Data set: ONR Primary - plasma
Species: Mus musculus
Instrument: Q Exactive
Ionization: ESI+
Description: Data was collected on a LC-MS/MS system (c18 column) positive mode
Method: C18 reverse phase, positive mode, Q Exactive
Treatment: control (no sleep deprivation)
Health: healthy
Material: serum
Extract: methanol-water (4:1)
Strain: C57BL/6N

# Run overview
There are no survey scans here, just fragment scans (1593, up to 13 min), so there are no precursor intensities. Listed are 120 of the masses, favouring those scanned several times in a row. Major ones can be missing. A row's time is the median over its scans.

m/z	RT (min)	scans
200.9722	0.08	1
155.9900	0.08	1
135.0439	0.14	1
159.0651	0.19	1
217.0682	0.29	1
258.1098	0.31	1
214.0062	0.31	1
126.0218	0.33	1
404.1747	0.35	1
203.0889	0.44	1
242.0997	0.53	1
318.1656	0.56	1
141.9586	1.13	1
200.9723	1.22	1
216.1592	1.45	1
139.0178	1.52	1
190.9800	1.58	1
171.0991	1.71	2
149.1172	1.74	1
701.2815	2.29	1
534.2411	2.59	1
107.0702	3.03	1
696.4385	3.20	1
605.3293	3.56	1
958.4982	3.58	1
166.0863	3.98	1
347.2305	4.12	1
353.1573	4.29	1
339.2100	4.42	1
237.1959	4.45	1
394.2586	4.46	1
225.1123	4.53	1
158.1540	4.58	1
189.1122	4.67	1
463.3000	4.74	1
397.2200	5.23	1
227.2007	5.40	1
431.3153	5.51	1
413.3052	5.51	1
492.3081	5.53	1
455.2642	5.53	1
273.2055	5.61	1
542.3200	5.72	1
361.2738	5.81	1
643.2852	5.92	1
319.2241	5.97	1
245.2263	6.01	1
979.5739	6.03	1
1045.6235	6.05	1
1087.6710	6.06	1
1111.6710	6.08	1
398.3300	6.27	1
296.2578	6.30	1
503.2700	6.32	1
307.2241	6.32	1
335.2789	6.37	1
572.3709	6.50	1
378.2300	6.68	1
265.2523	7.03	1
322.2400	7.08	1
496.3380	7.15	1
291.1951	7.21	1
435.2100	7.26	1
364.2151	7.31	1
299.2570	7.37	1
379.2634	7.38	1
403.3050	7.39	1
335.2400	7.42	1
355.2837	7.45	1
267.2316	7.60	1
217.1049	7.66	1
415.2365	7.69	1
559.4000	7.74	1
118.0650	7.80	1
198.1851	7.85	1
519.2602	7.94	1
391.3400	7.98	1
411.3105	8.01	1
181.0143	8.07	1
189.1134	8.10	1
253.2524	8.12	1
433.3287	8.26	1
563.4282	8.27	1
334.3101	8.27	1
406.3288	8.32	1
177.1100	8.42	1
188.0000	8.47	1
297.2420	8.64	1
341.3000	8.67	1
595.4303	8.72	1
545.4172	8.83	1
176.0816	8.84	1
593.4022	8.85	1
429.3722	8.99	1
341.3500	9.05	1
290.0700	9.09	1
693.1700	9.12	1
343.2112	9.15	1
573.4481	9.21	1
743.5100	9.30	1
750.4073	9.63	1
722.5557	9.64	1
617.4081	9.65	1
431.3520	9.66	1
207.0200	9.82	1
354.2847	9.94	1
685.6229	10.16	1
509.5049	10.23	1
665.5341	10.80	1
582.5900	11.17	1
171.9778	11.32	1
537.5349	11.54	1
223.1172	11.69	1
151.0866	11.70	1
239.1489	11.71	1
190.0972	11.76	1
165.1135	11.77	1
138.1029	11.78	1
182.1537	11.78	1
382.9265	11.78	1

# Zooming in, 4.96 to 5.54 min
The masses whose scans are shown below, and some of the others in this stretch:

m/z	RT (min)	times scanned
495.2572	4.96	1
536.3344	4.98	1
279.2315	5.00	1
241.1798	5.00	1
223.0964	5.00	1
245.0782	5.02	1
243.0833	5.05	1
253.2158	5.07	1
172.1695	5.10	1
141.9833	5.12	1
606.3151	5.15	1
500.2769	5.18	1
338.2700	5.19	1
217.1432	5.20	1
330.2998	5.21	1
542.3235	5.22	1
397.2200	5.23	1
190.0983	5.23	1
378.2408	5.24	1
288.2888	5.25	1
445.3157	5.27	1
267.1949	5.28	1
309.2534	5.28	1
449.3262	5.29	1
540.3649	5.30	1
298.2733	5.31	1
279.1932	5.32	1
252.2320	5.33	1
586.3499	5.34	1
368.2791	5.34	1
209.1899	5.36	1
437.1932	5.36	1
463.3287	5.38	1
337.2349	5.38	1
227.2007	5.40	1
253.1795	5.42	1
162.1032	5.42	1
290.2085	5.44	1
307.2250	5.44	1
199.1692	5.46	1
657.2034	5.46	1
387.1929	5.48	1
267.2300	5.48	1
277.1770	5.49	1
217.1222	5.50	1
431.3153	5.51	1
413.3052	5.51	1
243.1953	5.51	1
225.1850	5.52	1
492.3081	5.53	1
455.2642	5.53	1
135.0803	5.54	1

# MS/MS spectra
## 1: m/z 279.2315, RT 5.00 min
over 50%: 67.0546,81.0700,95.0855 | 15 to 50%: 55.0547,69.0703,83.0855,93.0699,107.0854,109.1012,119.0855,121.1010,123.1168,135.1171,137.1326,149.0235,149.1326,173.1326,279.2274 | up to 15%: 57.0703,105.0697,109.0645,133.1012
The ion is C18H31O2+. Estimated probability 1.00. Likely class: Fatty Acyls.
Fragment ions:
55.0547: C4H7+
57.0703: C4H9+
67.0546: C5H7+
69.0703: C5H9+
81.0700: C6H9+
83.0855: C6H11+
93.0699: C7H9+
95.0855: C7H11+
105.0697: C8H9+
107.0854: C8H11+
109.0645: C7H9O+
109.1012: C8H13+
119.0855: C9H11+
121.1010: C9H13+
123.1168: C9H15+
133.1012: C10H13+
135.1171: C10H15+
137.1326: C10H17+
149.1326: C11H17+

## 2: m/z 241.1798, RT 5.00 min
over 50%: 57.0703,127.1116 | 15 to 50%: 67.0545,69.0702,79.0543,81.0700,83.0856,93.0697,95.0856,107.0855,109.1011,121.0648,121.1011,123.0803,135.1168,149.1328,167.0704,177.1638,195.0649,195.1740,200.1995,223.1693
The ion is C14H25O3+. Estimated probability 0.99.
Fragment ions:
57.0703: C4H9+
67.0545: C5H7+
69.0702: C5H9+
79.0543: C6H7+
81.0700: C6H9+
83.0856: C6H11+
93.0697: C7H9+
95.0856: C7H11+
107.0855: C8H11+
109.1011: C8H13+
121.0648: C8H9O+
121.1011: C9H13+
123.0803: C8H11O+
127.1116: C8H15O+
135.1168: C10H15+
149.1328: C11H17+ (loss of C3H8O3)
177.1638: C13H21+ (loss of CH2O2 + H2O)
195.1740: C13H23O+ (loss of CH2O2)
223.1693: C14H23O2+ (loss of H2O)

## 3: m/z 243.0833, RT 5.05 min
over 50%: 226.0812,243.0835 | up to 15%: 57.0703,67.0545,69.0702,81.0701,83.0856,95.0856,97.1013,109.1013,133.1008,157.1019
Formula candidates: C15H15OS+, score 0.81. If C15H15OS+: peaks explained: 95.0856 C7H11+, 81.0701 C6H9+, 67.0545 C5H7+, 57.0703 C4H9+. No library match.

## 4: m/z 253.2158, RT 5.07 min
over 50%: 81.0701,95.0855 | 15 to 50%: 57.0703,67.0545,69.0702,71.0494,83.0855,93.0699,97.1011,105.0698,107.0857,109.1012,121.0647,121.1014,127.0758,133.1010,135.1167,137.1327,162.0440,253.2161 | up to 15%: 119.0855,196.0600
The ion is C16H29O2+. Estimated probability 1.00.
Fragment ions:
57.0703: C4H9+
67.0545: C5H7+
69.0702: C5H9+
71.0494: C4H7O+
81.0701: C6H9+
83.0855: C6H11+
93.0699: C7H9+
95.0855: C7H11+
97.1011: C7H13+
105.0698: C8H9+
107.0857: C8H11+
109.1012: C8H13+
119.0855: C9H11+
121.0647: C8H9O+
121.1014: C9H13+
127.0758: C7H11O2+
133.1010: C10H13+
135.1167: C10H15+
137.1327: C10H17+
253.2161: C16H29O2+ precursor

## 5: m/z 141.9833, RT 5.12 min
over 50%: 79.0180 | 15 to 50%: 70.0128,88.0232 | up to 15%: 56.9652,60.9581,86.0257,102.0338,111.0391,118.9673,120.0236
By mass alone: 79.0180 C5H3O+. No formula scored well. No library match.

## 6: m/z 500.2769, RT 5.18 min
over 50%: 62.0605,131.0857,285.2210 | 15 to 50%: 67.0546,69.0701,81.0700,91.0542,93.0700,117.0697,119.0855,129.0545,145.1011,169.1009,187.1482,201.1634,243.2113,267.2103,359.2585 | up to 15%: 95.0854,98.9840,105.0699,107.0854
[M+H]+ of LPE 20:5, C25H42NO7P (rule-based lipid annotation). The chain is known only by its carbons and double bonds.
Fragment ions:
62.0605: C2H8NO+
67.0546: C5H7+
69.0701: C5H9+
81.0700: C6H9+
91.0542: C7H7+
93.0700: C7H9+
95.0854: C7H11+
98.9840: H4O4P+
105.0699: C8H9+
107.0854: C8H11+
117.0697: C9H9+
119.0855: C9H11+
129.0545: C6H9O3+
131.0857: C10H11+
145.1011: C11H13+
169.1009: C13H13+
187.1482: C14H19+
201.1634: C15H21+
243.2113: C18H27+
267.2103: C20H27+
285.2210: C20H29O+
359.2585: C23H35O3+

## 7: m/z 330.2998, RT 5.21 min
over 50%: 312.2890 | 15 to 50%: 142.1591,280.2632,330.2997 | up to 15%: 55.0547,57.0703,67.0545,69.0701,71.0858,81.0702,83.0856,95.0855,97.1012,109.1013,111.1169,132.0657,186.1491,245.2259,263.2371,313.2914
Ion C19H40NO3+, likely [M+H]+ of C19H39NO3; structure open. Estimated probability 0.89.
Fragment ions:
55.0547: C4H7+
67.0545: C5H7+
69.0701: C5H9+
71.0858: C5H11+
81.0702: C6H9+
83.0856: C6H11+
95.0855: C7H11+
97.1012: C7H13+
109.1013: C8H13+
111.1169: C8H15+
132.0657: C5H10NO3+
142.1591: C9H20N+
186.1491: C10H20NO2+
263.2371: C18H31O+
280.2632: C18H34NO+
312.2890: C19H38NO2+ (loss of H2O)
330.2997: C19H40NO3+ precursor
Possible structures for C19H39NO3 [M+H]+ (probability):
CCCCCCCCC(N)C(O)CCCCCCCC(=O)OC (in silico) 0.06
methyl 9-amino-10-hydroxyoctadecanoate, CCCCCCCCC(O)C(N)CCCCCCCC(=O)OC 0.06
something else 0.88

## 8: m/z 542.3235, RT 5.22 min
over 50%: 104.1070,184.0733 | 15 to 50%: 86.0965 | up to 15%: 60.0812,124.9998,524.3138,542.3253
Level 3: LPC 20:5 | C28H48NO7P | [M+H]+.
Fragment ions:
60.0812: C3H10N+
86.0965: C5H12N+
104.1070: C5H14NO+
124.9998: C2H6O4P+
184.0733: C5H15NO4P+
524.3138: C28H47NO6P+ (loss of H2O)
542.3253: C28H49NO7P+ precursor

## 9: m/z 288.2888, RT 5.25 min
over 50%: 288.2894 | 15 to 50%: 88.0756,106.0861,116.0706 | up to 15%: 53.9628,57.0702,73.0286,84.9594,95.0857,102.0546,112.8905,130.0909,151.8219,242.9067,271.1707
The ion is C17H38NO2+. Estimated probability 0.99.
Fragment ions:
57.0702: C4H9+
73.0286: C3H5O2+
95.0857: C7H11+
288.2894: C17H38NO2+ precursor

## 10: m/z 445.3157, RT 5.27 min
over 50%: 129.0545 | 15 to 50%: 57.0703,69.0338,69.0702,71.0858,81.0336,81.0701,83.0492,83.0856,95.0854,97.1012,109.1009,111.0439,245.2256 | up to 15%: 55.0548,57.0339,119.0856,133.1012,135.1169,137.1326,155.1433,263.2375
The ion is C24H45O7+. Estimated probability 0.91.
Fragment ions:
55.0548: C4H7+
57.0339: C3H5O+
57.0703: C4H9+
69.0338: C4H5O+
69.0702: C5H9+
71.0858: C5H11+
81.0336: C5H5O+
81.0701: C6H9+
83.0492: C5H7O+
83.0856: C6H11+
95.0854: C7H11+
97.1012: C7H13+
109.1009: C8H13+
111.0439: C6H7O2+
119.0856: C9H11+
129.0545: C6H9O3+
133.1012: C10H13+
135.1169: C10H15+
137.1326: C10H17+
155.1433: C10H19O+
263.2375: C18H31O+

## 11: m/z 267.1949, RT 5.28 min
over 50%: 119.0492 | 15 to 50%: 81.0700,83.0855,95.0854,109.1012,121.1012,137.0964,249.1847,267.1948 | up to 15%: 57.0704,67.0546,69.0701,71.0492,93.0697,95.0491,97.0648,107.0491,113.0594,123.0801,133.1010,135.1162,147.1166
The ion is C16H27O3+. Estimated probability 1.00.
Fragment ions:
57.0704: C4H9+
67.0546: C5H7+
69.0701: C5H9+
71.0492: C4H7O+
81.0700: C6H9+
83.0855: C6H11+
93.0697: C7H9+
95.0491: C6H7O+
95.0854: C7H11+
97.0648: C6H9O+
107.0491: C7H7O+
109.1012: C8H13+
113.0594: C6H9O2+
119.0492: C8H7O+
121.1012: C9H13+
123.0801: C8H11O+
133.1010: C10H13+
135.1162: C10H15+
137.0964: C9H13O+
147.1166: C11H15+
249.1847: C16H25O2+ (loss of H2O)
267.1948: C16H27O3+ precursor

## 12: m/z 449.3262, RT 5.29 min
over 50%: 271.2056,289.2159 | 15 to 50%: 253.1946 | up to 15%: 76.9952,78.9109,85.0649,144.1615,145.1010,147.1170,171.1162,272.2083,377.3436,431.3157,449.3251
The ion is C27H45O5+. Estimated probability 0.99.
Fragment ions:
85.0649: C5H9O+
145.1010: C11H13+
147.1170: C11H15+
171.1162: C13H15+
271.2056: C19H27O+
289.2159: C19H29O2+
431.3157: C27H43O4+ (loss of H2O)
449.3251: C27H45O5+ precursor

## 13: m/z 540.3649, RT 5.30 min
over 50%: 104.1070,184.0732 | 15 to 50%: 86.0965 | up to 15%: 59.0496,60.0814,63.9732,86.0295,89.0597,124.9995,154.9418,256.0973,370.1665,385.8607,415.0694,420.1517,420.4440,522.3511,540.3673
Ion C26H55NO8P+, likely [M+H]+ of C26H54NO8P; structure open. Estimated probability 0.92. Likely class: Glycerophospholipids.
Fragment ions:
59.0496: C3H7O+
60.0814: C3H10N+
86.0965: C5H12N+
89.0597: C4H9O2+
104.1070: C5H14NO+
124.9995: C2H6O4P+
184.0732: C5H15NO4P+
540.3673: C26H55NO8P+ precursor

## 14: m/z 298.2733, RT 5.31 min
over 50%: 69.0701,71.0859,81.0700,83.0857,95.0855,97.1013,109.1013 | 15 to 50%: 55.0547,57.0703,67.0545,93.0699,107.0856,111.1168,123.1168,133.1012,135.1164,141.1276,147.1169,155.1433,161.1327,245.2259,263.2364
The ion is C18H36NO2+. Estimated probability 1.00.
Fragment ions:
55.0547: C4H7+
57.0703: C4H9+
67.0545: C5H7+
69.0701: C5H9+
71.0859: C5H11+
81.0700: C6H9+
83.0857: C6H11+
93.0699: C7H9+
95.0855: C7H11+
97.1013: C7H13+
107.0856: C8H11+
109.1013: C8H13+
111.1168: C8H15+
123.1168: C9H15+
133.1012: C10H13+
135.1164: C10H15+
141.1276: C9H17O+
147.1169: C11H15+
155.1433: C10H19O+
161.1327: C12H17+
245.2259: C18H29+ (loss of 2 H2O + NH3)
263.2364: C18H31O+ (loss of H2O + NH3)

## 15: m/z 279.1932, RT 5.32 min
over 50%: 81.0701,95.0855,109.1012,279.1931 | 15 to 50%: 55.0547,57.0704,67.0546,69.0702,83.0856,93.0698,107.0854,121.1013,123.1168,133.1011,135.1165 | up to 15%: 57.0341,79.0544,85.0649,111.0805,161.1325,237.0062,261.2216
Ion formula probably C15H28NaO3+. Estimated probability 0.55.
Fragment ions:
55.0547: C4H7+
57.0341: C3H5O+
57.0704: C4H9+
67.0546: C5H7+
69.0702: C5H9+
79.0544: C6H7+
81.0701: C6H9+
83.0856: C6H11+
85.0649: C5H9O+
93.0698: C7H9+
95.0855: C7H11+
107.0854: C8H11+
109.1012: C8H13+
111.0805: C7H11O+
121.1013: C9H13+
123.1168: C9H15+
133.1011: C10H13+
135.1165: C10H15+
161.1325: C12H17+
279.1931: C15H28NaO3+ precursor

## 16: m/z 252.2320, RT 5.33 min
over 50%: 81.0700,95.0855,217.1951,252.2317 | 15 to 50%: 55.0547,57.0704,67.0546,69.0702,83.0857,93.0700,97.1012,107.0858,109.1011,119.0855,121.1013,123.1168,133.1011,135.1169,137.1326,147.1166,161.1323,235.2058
The ion is C16H30NO+. Estimated probability 1.00. Likely class: Fatty Acyls.
Fragment ions:
55.0547: C4H7+
57.0704: C4H9+
67.0546: C5H7+
69.0702: C5H9+
81.0700: C6H9+
83.0857: C6H11+
93.0700: C7H9+
95.0855: C7H11+
97.1012: C7H13+
107.0858: C8H11+
109.1011: C8H13+
119.0855: C9H11+
121.1013: C9H13+
123.1168: C9H15+
133.1011: C10H13+
135.1169: C10H15+
137.1326: C10H17+
217.1951: C16H25+ (loss of H2O + NH3)
235.2058: C16H27O+ (loss of NH3)
252.2317: C16H30NO+ precursor

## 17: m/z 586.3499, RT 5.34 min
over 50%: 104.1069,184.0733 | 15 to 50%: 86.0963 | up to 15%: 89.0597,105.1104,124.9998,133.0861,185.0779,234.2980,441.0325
Lipid PC 22:4 (C30H52NO8P, [M+H]+); chains and positions are not fixed. Estimated probability 0.95.
Fragment ions:
86.0963: C5H12N+
104.1069: C5H14NO+
124.9998: C2H6O4P+
184.0733: C5H15NO4P+

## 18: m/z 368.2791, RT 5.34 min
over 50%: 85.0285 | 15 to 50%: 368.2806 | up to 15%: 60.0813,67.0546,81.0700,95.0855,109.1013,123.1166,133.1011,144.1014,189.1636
The ion is C21H38NO4+. Estimated probability 1.00. Likely class: Fatty Acyls.
Fragment ions:
60.0813: C3H10N+
81.0700: C6H9+
85.0285: C4H5O2+
95.0855: C7H11+
109.1013: C8H13+
123.1166: C9H15+
133.1011: C10H13+
189.1636: C14H21+
368.2806: C21H38NO4+ precursor

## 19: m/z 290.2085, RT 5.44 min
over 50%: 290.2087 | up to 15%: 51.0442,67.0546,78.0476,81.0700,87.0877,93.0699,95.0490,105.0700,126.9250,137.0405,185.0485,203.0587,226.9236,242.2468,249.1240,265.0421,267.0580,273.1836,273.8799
The ion is C16H29NNaO2+. This ion alone may not settle the call.

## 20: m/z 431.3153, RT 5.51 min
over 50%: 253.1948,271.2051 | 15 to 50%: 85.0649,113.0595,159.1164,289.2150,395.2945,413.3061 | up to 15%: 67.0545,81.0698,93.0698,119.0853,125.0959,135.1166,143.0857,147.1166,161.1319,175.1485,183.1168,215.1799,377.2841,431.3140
The ion is C27H43O4+. Estimated probability 1.00.
Fragment ions:
67.0545: C5H7+
81.0698: C6H9+
85.0649: C5H9O+
93.0698: C7H9+
113.0595: C6H9O2+
119.0853: C9H11+
125.0959: C8H13O+
135.1166: C10H15+
143.0857: C11H11+
147.1166: C11H15+
159.1164: C12H15+
161.1319: C12H17+
175.1485: C13H19+
183.1168: C14H15+
215.1799: C16H23+
253.1948: C19H25+
271.2051: C19H27O+
289.2150: C19H29O2+
377.2841: C27H37O+ (loss of 3 H2O)
395.2945: C27H39O2+ (loss of 2 H2O)
413.3061: C27H41O3+ (loss of H2O)
431.3140: C27H43O4+ precursor

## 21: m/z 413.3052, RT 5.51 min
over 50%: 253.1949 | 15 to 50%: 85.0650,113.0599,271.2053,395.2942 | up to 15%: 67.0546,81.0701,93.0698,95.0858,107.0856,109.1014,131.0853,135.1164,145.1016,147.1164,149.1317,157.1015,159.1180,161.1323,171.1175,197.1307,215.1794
The ion is C27H41O3+. Estimated probability 1.00.
Fragment ions:
67.0546: C5H7+
81.0701: C6H9+
85.0650: C5H9O+
93.0698: C7H9+
95.0858: C7H11+
107.0856: C8H11+
109.1014: C8H13+
113.0599: C6H9O2+
131.0853: C10H11+
135.1164: C10H15+
145.1016: C11H13+
147.1164: C11H15+
149.1317: C11H17+
157.1015: C12H13+
161.1323: C12H17+
171.1175: C13H15+
215.1794: C16H23+
253.1949: C19H25+
271.2053: C19H27O+
395.2942: C27H39O2+ (loss of H2O)

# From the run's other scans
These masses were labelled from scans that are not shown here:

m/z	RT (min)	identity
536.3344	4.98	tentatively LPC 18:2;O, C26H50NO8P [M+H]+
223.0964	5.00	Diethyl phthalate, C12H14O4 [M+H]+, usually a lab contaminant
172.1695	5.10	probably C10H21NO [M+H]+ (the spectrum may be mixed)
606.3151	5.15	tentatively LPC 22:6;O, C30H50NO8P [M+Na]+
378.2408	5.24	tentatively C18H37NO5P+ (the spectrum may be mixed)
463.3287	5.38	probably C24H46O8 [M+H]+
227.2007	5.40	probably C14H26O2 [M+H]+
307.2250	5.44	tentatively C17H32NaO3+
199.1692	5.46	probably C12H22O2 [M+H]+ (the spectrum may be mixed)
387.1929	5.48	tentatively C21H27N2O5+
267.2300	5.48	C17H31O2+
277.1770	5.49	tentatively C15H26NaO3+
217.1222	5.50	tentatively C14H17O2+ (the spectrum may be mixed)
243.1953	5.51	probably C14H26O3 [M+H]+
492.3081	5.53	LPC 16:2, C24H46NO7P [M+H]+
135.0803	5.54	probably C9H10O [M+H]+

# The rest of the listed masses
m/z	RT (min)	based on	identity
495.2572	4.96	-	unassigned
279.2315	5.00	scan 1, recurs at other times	C18H31O2+ (perhaps background, or a peak's tail)
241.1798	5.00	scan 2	C14H25O3+
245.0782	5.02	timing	probably [M+Na]+ of the molecule that gives 223.0964 (Diethyl phthalate), usually a lab contaminant
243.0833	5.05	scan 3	unassigned
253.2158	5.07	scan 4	C16H29O2+
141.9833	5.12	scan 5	unassigned
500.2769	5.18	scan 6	LPE 20:5, C25H42NO7P [M+H]+
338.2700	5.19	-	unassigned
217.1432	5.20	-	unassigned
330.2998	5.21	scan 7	probably C19H39NO3 [M+H]+
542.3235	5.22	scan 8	LPC 20:5, C28H48NO7P [M+H]+
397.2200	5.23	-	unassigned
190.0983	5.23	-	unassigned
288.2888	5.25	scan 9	C17H38NO2+
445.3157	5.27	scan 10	C24H45O7+
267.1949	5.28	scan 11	C16H27O3+
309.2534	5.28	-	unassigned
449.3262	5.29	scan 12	C27H45O5+
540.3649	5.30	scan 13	probably C26H54NO8P [M+H]+
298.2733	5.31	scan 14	C18H36NO2+
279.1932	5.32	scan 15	tentatively C15H28NaO3+
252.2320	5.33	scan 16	C16H30NO+
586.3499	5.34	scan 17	PC 22:4, C30H52NO8P [M+H]+
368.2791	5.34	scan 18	C21H38NO4+
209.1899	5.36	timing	probably [M+H-H2O]+ of the molecule that gives 227.2007 (C14H26O2)
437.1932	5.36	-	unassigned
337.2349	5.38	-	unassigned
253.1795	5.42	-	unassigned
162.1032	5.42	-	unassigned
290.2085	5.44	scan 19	probably C16H29NNaO2+
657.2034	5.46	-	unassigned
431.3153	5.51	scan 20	C27H43O4+
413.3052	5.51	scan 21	C27H41O3+
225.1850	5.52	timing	probably [M+H-H2O]+ of the molecule that gives 243.1953 (C14H26O3)
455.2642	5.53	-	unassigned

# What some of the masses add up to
- At 5.00 min, 2 masses probably come from one molecule, Diethyl phthalate (C12H14O4), usually a lab contaminant: 223.0964 [M+H]+ and 245.0782 [M+Na]+.
- At 5.40 min, 2 masses probably come from one molecule, C14H26O2: 227.2007 [M+H]+ and 209.1899 [M+H-H2O]+.
- At 5.51 min, 2 masses probably come from one molecule, C14H26O3: 243.1953 [M+H]+ and 225.1850 [M+H-H2O]+.